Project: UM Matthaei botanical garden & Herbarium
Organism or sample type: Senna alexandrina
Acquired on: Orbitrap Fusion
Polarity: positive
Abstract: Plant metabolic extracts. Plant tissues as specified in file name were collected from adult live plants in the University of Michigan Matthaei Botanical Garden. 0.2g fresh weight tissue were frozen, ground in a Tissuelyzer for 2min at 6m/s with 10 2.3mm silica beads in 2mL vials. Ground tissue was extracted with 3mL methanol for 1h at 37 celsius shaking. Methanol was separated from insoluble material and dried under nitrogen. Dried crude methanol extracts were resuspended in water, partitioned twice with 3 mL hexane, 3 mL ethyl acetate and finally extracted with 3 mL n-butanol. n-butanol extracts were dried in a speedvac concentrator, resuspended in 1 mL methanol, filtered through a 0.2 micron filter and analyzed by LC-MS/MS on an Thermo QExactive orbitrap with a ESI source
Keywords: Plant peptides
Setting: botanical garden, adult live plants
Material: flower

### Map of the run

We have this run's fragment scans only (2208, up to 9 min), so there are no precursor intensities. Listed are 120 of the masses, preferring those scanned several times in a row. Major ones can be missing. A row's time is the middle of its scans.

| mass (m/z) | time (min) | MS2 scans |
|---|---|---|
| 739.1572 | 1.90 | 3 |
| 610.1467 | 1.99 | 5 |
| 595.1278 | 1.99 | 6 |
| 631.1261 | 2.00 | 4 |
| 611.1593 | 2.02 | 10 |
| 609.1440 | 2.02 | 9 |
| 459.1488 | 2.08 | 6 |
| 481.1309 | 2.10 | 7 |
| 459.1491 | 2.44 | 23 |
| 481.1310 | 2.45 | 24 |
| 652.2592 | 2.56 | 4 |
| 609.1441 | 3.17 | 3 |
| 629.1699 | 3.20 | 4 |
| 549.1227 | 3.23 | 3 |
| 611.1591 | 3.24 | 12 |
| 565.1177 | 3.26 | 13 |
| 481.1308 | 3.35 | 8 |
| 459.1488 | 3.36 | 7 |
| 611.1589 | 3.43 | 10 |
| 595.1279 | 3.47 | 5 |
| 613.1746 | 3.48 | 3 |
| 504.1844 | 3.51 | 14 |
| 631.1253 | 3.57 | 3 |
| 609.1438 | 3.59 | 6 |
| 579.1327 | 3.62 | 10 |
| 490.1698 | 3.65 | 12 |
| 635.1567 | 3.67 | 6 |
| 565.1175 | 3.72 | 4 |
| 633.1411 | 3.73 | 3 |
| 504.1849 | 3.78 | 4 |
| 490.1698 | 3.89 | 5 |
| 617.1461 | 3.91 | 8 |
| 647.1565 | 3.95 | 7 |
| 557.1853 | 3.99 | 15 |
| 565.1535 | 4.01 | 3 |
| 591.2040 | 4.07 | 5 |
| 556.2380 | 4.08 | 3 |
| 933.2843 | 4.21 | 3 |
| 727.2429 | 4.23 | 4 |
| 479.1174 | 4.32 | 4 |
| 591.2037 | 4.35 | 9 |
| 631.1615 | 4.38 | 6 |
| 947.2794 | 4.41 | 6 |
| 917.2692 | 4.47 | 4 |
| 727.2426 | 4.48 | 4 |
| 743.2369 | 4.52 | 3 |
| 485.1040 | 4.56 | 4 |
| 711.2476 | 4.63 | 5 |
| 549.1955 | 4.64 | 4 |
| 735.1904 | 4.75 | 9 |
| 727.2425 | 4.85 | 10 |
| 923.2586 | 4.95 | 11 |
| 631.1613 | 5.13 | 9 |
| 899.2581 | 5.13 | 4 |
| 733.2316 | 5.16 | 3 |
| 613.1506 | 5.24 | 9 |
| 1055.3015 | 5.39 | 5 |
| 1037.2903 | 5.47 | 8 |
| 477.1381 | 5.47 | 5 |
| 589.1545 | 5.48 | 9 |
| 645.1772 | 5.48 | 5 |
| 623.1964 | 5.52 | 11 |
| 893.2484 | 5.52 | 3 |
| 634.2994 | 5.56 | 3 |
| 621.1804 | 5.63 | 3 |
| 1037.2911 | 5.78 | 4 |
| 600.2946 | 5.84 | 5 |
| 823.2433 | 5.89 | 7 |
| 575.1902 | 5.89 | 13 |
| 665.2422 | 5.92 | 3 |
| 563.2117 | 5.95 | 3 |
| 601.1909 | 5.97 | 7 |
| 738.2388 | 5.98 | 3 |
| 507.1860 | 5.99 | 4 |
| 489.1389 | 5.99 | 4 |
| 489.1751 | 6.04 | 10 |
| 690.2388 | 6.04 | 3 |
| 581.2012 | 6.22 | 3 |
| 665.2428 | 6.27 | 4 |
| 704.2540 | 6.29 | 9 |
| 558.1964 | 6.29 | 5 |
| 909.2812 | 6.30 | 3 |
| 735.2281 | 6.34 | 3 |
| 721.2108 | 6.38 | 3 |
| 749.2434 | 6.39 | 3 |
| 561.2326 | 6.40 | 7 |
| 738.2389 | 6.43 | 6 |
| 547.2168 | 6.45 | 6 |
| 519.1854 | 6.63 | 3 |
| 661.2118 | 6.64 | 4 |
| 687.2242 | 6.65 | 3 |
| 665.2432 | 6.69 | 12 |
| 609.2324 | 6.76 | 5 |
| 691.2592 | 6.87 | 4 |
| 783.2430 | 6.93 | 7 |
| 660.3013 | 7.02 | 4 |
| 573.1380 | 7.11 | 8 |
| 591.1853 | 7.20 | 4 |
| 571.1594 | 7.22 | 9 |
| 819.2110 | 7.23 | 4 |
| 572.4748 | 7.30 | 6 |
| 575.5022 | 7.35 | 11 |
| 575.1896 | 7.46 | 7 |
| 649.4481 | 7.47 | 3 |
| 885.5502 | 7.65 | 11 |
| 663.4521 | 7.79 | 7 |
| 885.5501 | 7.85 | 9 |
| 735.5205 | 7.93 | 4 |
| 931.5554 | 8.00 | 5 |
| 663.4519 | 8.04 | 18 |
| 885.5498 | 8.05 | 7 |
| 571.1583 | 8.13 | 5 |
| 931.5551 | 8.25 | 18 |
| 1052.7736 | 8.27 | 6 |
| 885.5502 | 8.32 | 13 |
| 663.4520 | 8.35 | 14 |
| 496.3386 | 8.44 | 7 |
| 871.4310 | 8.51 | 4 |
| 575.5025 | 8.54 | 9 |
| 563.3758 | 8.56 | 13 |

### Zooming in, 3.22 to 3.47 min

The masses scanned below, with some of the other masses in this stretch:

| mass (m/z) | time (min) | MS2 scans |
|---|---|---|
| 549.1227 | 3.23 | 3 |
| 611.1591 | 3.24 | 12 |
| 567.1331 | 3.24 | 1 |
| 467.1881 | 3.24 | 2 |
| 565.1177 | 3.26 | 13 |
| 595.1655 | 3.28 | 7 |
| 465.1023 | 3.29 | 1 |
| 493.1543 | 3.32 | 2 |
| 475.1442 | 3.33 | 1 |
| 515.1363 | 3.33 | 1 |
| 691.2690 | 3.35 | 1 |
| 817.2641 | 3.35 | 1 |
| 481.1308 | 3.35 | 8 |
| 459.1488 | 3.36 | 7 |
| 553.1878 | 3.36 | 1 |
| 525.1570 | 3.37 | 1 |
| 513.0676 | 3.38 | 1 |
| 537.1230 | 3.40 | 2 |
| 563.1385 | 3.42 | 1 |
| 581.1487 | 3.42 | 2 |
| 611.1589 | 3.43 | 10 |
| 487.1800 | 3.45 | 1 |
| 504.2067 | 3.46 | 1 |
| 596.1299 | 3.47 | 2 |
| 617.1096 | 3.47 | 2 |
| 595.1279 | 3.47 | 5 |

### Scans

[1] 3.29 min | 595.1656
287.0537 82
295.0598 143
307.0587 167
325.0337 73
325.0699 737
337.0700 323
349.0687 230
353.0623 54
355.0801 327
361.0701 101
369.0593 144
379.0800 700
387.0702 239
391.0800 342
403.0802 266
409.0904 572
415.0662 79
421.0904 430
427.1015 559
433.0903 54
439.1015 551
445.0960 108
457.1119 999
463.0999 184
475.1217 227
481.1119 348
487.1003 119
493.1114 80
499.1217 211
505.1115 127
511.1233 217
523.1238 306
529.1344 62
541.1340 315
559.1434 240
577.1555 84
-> Putatively Vicenin 2 (C27H30O15, [M+H]+): Oc1c(C2OC(CO)C(O)C(O)C2O)c(O)c2c(=O)cc(-c3ccc(O)cc3)oc2c1C1OC(CO)C(O)C(O)C1O.
Peak formulas, by exact mass:
- m/z 559.1434 C27H27O13+ loss of 2 H2O
- m/z 541.1340 C27H25O12+ loss of 3 H2O
- m/z 523.1238 C27H23O11+
- m/z 511.1233 C26H23O11+
- m/z 505.1115 C27H21O10+
- m/z 499.1217 C25H23O11+
- m/z 493.1114 C26H21O10+
- m/z 481.1119 C25H21O10+
- m/z 457.1119 C23H21O10+
- m/z 445.0960 C18H21O13+
- m/z 433.0903 C24H17O8+
- m/z 427.1015 C22H19O9+
- m/z 355.0801 C19H15O7+
- m/z 337.0700 C19H13O6+
- m/z 325.0699 C18H13O6+
- m/z 295.0598 C17H11O5+

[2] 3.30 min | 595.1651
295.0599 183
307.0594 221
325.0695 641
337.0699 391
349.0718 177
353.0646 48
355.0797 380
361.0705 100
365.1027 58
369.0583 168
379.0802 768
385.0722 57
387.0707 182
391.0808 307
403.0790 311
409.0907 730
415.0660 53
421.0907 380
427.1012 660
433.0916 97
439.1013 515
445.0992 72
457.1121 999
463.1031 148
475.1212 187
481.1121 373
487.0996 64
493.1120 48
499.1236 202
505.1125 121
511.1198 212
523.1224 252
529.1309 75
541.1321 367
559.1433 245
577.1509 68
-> Level 2: Vicenin 2 | C27H30O15 | [M+H]+ | O=c1cc(-c2ccc(O)cc2)oc2c(C3OC(CO)C(O)C(O)C3O)c(O)c(C3OC(CO)C(O)C(O)C3O)c(O)c12 A positional isomer or stereoisomer could give the same spectrum.
Peak formulas, by exact mass:
- m/z 559.1433 C27H27O13+ loss of 2 H2O
- m/z 541.1321 C27H25O12+ loss of 3 H2O
- m/z 523.1224 C27H23O11+
- m/z 505.1125 C27H21O10+
- m/z 499.1236 C25H23O11+
- m/z 493.1120 C26H21O10+
- m/z 481.1121 C25H21O10+
- m/z 463.1031 C25H19O9+
- m/z 457.1121 C23H21O10+
- m/z 445.0992 C18H21O13+
- m/z 433.0916 C24H17O8+
- m/z 427.1012 C22H19O9+
- m/z 365.1027 C21H17O6+
- m/z 337.0699 C19H13O6+
- m/z 325.0695 C18H13O6+
- m/z 307.0594 C18H11O5+
- m/z 295.0599 C17H11O5+

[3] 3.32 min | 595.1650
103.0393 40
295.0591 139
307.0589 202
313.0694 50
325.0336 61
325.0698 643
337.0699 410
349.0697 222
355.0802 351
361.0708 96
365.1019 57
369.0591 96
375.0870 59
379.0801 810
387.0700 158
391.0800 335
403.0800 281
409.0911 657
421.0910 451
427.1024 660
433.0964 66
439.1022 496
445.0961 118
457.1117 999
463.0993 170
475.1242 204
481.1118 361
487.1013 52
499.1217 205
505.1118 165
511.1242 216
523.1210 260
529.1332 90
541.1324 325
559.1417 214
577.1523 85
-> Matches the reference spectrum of Vicenin 2. Formula C27H30O15, ion [M+H]+, structure O=c1cc(-c2ccc(O)cc2)oc2c(C3OC(CO)C(O)C(O)C3O)c(O)c(C3OC(CO)C(O)C(O)C3O)c(O)c12. Isomers are not excluded.
Peak formulas, by exact mass:
- m/z 541.1324 C27H25O12+ loss of 3 H2O
- m/z 511.1242 C26H23O11+
- m/z 505.1118 C27H21O10+
- m/z 499.1217 C25H23O11+
- m/z 481.1118 C25H21O10+
- m/z 457.1117 C23H21O10+
- m/z 445.0961 C18H21O13+
- m/z 433.0964 C17H21O13+
- m/z 427.1024 C22H19O9+
- m/z 365.1019 C21H17O6+
- m/z 355.0802 C19H15O7+
- m/z 337.0699 C19H13O6+
- m/z 325.0698 C18H13O6+
- m/z 313.0694 C17H13O6+
- m/z 307.0589 C18H11O5+
- m/z 295.0591 C17H11O5+

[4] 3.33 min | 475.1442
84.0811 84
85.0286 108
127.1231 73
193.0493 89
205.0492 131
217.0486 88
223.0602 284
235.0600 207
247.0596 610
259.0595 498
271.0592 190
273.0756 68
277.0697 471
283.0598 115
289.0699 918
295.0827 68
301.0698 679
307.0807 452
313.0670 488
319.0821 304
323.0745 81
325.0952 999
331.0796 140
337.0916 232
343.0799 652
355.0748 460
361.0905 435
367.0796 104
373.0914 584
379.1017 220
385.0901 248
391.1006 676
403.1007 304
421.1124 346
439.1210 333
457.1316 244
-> The ion is C20H27O13+.

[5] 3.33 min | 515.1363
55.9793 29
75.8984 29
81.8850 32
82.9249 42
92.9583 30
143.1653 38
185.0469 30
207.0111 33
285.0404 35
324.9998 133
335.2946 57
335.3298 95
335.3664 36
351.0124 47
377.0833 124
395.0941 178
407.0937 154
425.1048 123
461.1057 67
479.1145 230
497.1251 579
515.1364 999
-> C20H28NaO14+; most likely C20H28O14 as [M+Na]+. No structure assigned. Confidence 0.94.
Peak formulas, by exact mass:
- m/z 515.1364 C20H28NaO14+ precursor
- m/z 497.1251 C20H26NaO13+ loss of H2O
- m/z 425.1048 C17H22NaO11+ loss of C3H6O3
- m/z 407.0937 C17H20NaO10+
- m/z 395.0941 C16H20NaO10+
- m/z 377.0833 C16H18NaO9+
- m/z 207.0111 C4H8NaO8+

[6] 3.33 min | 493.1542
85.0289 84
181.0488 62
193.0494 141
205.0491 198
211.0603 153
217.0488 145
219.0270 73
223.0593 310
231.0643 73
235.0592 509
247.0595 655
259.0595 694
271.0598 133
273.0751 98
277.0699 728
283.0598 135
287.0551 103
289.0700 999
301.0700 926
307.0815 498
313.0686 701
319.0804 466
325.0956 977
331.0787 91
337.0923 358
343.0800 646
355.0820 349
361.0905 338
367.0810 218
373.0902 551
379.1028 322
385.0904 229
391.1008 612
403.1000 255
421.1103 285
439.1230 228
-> Elutes with scan 5, and together they fit one molecule, C20H28O14, as [M+Na]+ there and [M+H]+ here. That would make the ion C20H29O14+.

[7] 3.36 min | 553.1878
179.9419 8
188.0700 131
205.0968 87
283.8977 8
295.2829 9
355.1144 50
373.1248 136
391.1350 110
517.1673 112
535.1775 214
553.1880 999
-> Mass differences fit H2O to 535.1775, 2 H2O to 517.1673, C6H10O5 to 391.1350, C6H12O6 to 373.1248. Tentative formulas, best first: C21H33N2O15+ 0.83. The first would be C21H32N2O15 as [M+H]+. Assuming C21H33N2O15+: fragment formulas: 535.1775 C21H31N2O14+, 517.1673 C21H29N2O13+, 391.1350 C15H23N2O10+, 373.1248 C15H21N2O9+, 355.1144 C15H19N2O8+, 205.0968 C11H13N2O2+, 188.0700 C11H10NO2+.

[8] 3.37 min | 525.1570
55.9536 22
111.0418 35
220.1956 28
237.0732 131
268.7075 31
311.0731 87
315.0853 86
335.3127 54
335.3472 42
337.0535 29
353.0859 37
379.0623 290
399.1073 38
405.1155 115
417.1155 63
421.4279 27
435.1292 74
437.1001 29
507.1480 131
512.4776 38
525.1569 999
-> Best ion formula, uncertain: C22H30NaO13+. Confidence 0.64.
Peak formulas, by exact mass:
- m/z 525.1569 C22H30NaO13+ precursor
- m/z 507.1480 C22H28NaO12+ loss of H2O
- m/z 435.1292 C21H23O10+
- m/z 417.1155 C19H22NaO9+
- m/z 405.1155 C18H22NaO9+
- m/z 379.0623 C15H16NaO10+
- m/z 337.0535 C13H14NaO9+
- m/z 315.0853 C15H16NaO6+
- m/z 311.0731 C12H16NaO8+
- m/z 237.0732 C10H14NaO5+
- m/z 111.0418 C4H8NaO2+

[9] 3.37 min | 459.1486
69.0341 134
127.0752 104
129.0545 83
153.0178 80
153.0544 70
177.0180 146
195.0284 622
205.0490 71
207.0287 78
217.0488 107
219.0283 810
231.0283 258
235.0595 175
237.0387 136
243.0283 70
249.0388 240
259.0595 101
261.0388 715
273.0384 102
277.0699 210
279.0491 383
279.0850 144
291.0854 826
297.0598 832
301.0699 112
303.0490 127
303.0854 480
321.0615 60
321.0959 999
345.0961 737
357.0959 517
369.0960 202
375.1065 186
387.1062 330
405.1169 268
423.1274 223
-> C20H27O12+; most likely C20H26O12 as [M+H]+. No structure assigned. Confidence 0.84.
Peak formulas, by exact mass:
- m/z 423.1274 C20H23O10+ loss of 2 H2O
- m/z 405.1169 C20H21O9+ loss of 3 H2O
- m/z 387.1062 C20H19O8+
- m/z 375.1065 C19H19O8+
- m/z 369.0960 C20H17O7+
- m/z 357.0959 C19H17O7+
- m/z 345.0961 C18H17O7+
- m/z 321.0959 C16H17O7+
- m/z 297.0598 C13H13O8+
- m/z 291.0854 C15H15O6+
- m/z 279.0491 C13H11O7+
- m/z 277.0699 C14H13O6+
- m/z 249.0388 C12H9O6+
- m/z 243.0283 C13H7O5+
- m/z 237.0387 C11H9O6+
- m/z 235.0595 C12H11O5+
- m/z 231.0283 C12H7O5+
- m/z 219.0283 C11H7O5+
- m/z 217.0488 C12H9O4+
- m/z 207.0287 C10H7O5+
- m/z 205.0490 C11H9O4+
- m/z 195.0284 C9H7O5+
- m/z 177.0180 C9H5O4+
- m/z 153.0544 C8H9O3+
- m/z 153.0178 C7H5O4+
- m/z 129.0545 C6H9O3+
- m/z 127.0752 C7H11O2+
- m/z 69.0341 C4H5O+

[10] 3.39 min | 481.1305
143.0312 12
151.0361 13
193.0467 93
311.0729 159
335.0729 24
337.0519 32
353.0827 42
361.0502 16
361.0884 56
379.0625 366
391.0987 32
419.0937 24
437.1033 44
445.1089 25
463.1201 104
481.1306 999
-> Elutes with scan 9, and together they fit one molecule, C20H26O12, as [M+H]+ there and [M+Na]+ here. That would make the ion C20H26NaO12+.
Peak formulas, by exact mass:
- m/z 481.1306 C20H26NaO12+ precursor
- m/z 463.1201 C20H24NaO11+ loss of H2O
- m/z 419.0937 C18H20NaO10+ loss of C2H6O2
- m/z 391.0987 C17H20NaO9+ loss of C3H6O3
- m/z 379.0625 C15H16NaO10+
- m/z 361.0884 C16H18NaO8+
- m/z 337.0519 C13H14NaO9+
- m/z 335.0729 C14H16NaO8+
- m/z 311.0729 C12H16NaO8+
- m/z 193.0467 C8H10NaO4+

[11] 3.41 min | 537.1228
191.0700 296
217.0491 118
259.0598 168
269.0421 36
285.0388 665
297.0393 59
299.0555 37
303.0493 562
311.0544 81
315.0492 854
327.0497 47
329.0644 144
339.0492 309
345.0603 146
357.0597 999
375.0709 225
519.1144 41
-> C24H25O14+; most likely C24H24O14 as [M+H]+. No structure assigned. Confidence 0.75.
Peak formulas, by exact mass:
- m/z 519.1144 C24H23O13+ loss of H2O
- m/z 375.0709 C18H15O9+
- m/z 357.0597 C18H13O8+
- m/z 345.0603 C17H13O8+
- m/z 339.0492 C18H11O7+
- m/z 329.0644 C17H13O7+
- m/z 327.0497 C17H11O7+
- m/z 315.0492 C16H11O7+
- m/z 311.0544 C17H11O6+
- m/z 303.0493 C15H11O7+
- m/z 297.0393 C16H9O6+
- m/z 285.0388 C15H9O6+
- m/z 259.0598 C14H11O5+
- m/z 217.0491 C12H9O4+
- m/z 191.0700 C11H11O3+

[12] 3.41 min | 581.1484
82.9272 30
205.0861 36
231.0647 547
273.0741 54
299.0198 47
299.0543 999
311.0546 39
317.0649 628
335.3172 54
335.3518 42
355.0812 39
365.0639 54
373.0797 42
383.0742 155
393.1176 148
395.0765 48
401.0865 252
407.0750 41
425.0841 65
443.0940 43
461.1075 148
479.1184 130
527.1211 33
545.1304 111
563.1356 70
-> Best ion formula, uncertain: C26H29O15+. Confidence 0.64.
Peak formulas, by exact mass:
- m/z 545.1304 C26H25O13+ loss of 2 H2O
- m/z 479.1184 C22H23O12+
- m/z 461.1075 C22H21O11+
- m/z 401.0865 C20H17O9+
- m/z 393.1176 C19H21O9+
- m/z 317.0649 C16H13O7+
- m/z 299.0543 C16H11O6+
- m/z 231.0647 C13H11O4+

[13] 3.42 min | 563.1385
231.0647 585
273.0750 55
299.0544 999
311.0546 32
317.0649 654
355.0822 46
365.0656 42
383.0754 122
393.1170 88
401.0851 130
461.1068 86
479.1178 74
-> Best ion formula, uncertain: C26H27O14+. Confidence 0.73.
Peak formulas, by exact mass:
- m/z 479.1178 C22H23O12+ loss of C4H4O2
- m/z 461.1068 C22H21O11+
- m/z 401.0851 C20H17O9+
- m/z 393.1170 C19H21O9+
- m/z 383.0754 C20H15O8+
- m/z 365.0656 C20H13O7+
- m/z 355.0822 C19H15O7+
- m/z 317.0649 C16H13O7+
- m/z 299.0544 C16H11O6+
- m/z 273.0750 C15H13O5+
- m/z 231.0647 C13H11O4+

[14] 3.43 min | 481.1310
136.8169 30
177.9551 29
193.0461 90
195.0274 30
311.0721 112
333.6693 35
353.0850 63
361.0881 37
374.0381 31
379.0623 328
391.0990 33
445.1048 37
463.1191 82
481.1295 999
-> Elutes with scan 9, and the two masses fit one molecule, C20H26O12, as [M+H]+ there and [M+Na]+ here. That would make the ion C20H26NaO12+.
Peak formulas, by exact mass:
- m/z 481.1295 C20H26NaO12+ precursor
- m/z 391.0990 C17H20NaO9+ loss of C3H6O3
- m/z 379.0623 C15H16NaO10+
- m/z 361.0881 C16H18NaO8+
- m/z 353.0850 C14H18NaO9+
- m/z 195.0274 C7H8NaO5+

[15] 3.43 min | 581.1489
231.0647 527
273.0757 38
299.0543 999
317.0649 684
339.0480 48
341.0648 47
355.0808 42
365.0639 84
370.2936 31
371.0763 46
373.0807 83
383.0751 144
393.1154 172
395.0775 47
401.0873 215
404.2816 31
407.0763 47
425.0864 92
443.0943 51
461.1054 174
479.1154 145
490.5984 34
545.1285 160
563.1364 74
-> Best ion formula, uncertain: C26H29O15+. Confidence 0.64.
Peak formulas, by exact mass:
- m/z 545.1285 C26H25O13+ loss of 2 H2O
- m/z 401.0873 C20H17O9+
- m/z 383.0751 C20H15O8+
- m/z 371.0763 C19H15O8+
- m/z 355.0808 C19H15O7+
- m/z 341.0648 C18H13O7+
- m/z 317.0649 C16H13O7+
- m/z 299.0543 C16H11O6+
- m/z 231.0647 C13H11O4+

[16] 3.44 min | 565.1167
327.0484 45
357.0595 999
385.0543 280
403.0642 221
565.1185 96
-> Best ion formula, uncertain: C25H25O15+. Confidence 0.84.
Peak formulas, by exact mass:
- m/z 565.1185 C25H25O15+ precursor
- m/z 403.0642 C19H15O10+
- m/z 385.0543 C19H13O9+
- m/z 357.0595 C18H13O8+

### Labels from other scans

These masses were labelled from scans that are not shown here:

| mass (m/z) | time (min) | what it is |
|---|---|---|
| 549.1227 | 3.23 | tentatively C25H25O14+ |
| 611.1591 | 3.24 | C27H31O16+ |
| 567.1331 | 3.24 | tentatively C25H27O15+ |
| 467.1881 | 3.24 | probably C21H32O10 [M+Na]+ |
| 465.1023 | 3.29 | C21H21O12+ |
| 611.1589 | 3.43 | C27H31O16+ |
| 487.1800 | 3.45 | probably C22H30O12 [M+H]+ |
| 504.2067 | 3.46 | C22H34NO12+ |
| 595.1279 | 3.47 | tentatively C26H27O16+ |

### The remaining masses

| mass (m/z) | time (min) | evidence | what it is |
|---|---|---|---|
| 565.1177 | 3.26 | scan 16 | tentatively C25H25O15+ |
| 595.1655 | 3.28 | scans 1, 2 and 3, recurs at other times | putatively Vicenin 2, C27H30O15 [M+H]+ (perhaps background, or a peak's tail) |
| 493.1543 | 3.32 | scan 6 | probably C20H28O14 [M+H]+ |
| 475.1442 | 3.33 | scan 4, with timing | probably [M+H-H2O]+ of the molecule that gives 493.1543 (C20H28O14) |
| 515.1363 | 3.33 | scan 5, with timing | probably [M+Na]+ of the molecule that gives 493.1543 (C20H28O14) |
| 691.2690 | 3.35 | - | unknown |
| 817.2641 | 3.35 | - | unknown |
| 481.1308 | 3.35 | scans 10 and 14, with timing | probably [M+Na]+ of the molecule that gives 459.1488 (C20H26O12) |
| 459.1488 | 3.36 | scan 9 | probably C20H26O12 [M+H]+ |
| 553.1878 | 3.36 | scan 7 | unknown |
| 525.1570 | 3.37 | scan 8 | tentatively C22H30NaO13+ |
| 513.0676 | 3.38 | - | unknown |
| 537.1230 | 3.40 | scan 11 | probably C24H24O14 [M+H]+ |
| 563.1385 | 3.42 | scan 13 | tentatively C26H27O14+ |
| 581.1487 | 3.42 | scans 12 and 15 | tentatively C26H29O15+ |
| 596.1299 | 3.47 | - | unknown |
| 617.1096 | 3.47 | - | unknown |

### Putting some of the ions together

- At 3.32 min, 3 masses probably come from one molecule, C20H28O14: 493.1543 [M+H]+, 515.1363 [M+Na]+ and 475.1442 [M+H-H2O]+.
- At 3.36 min, 2 masses probably come from one molecule, C20H26O12: 459.1488 [M+H]+ and 481.1308 [M+Na]+.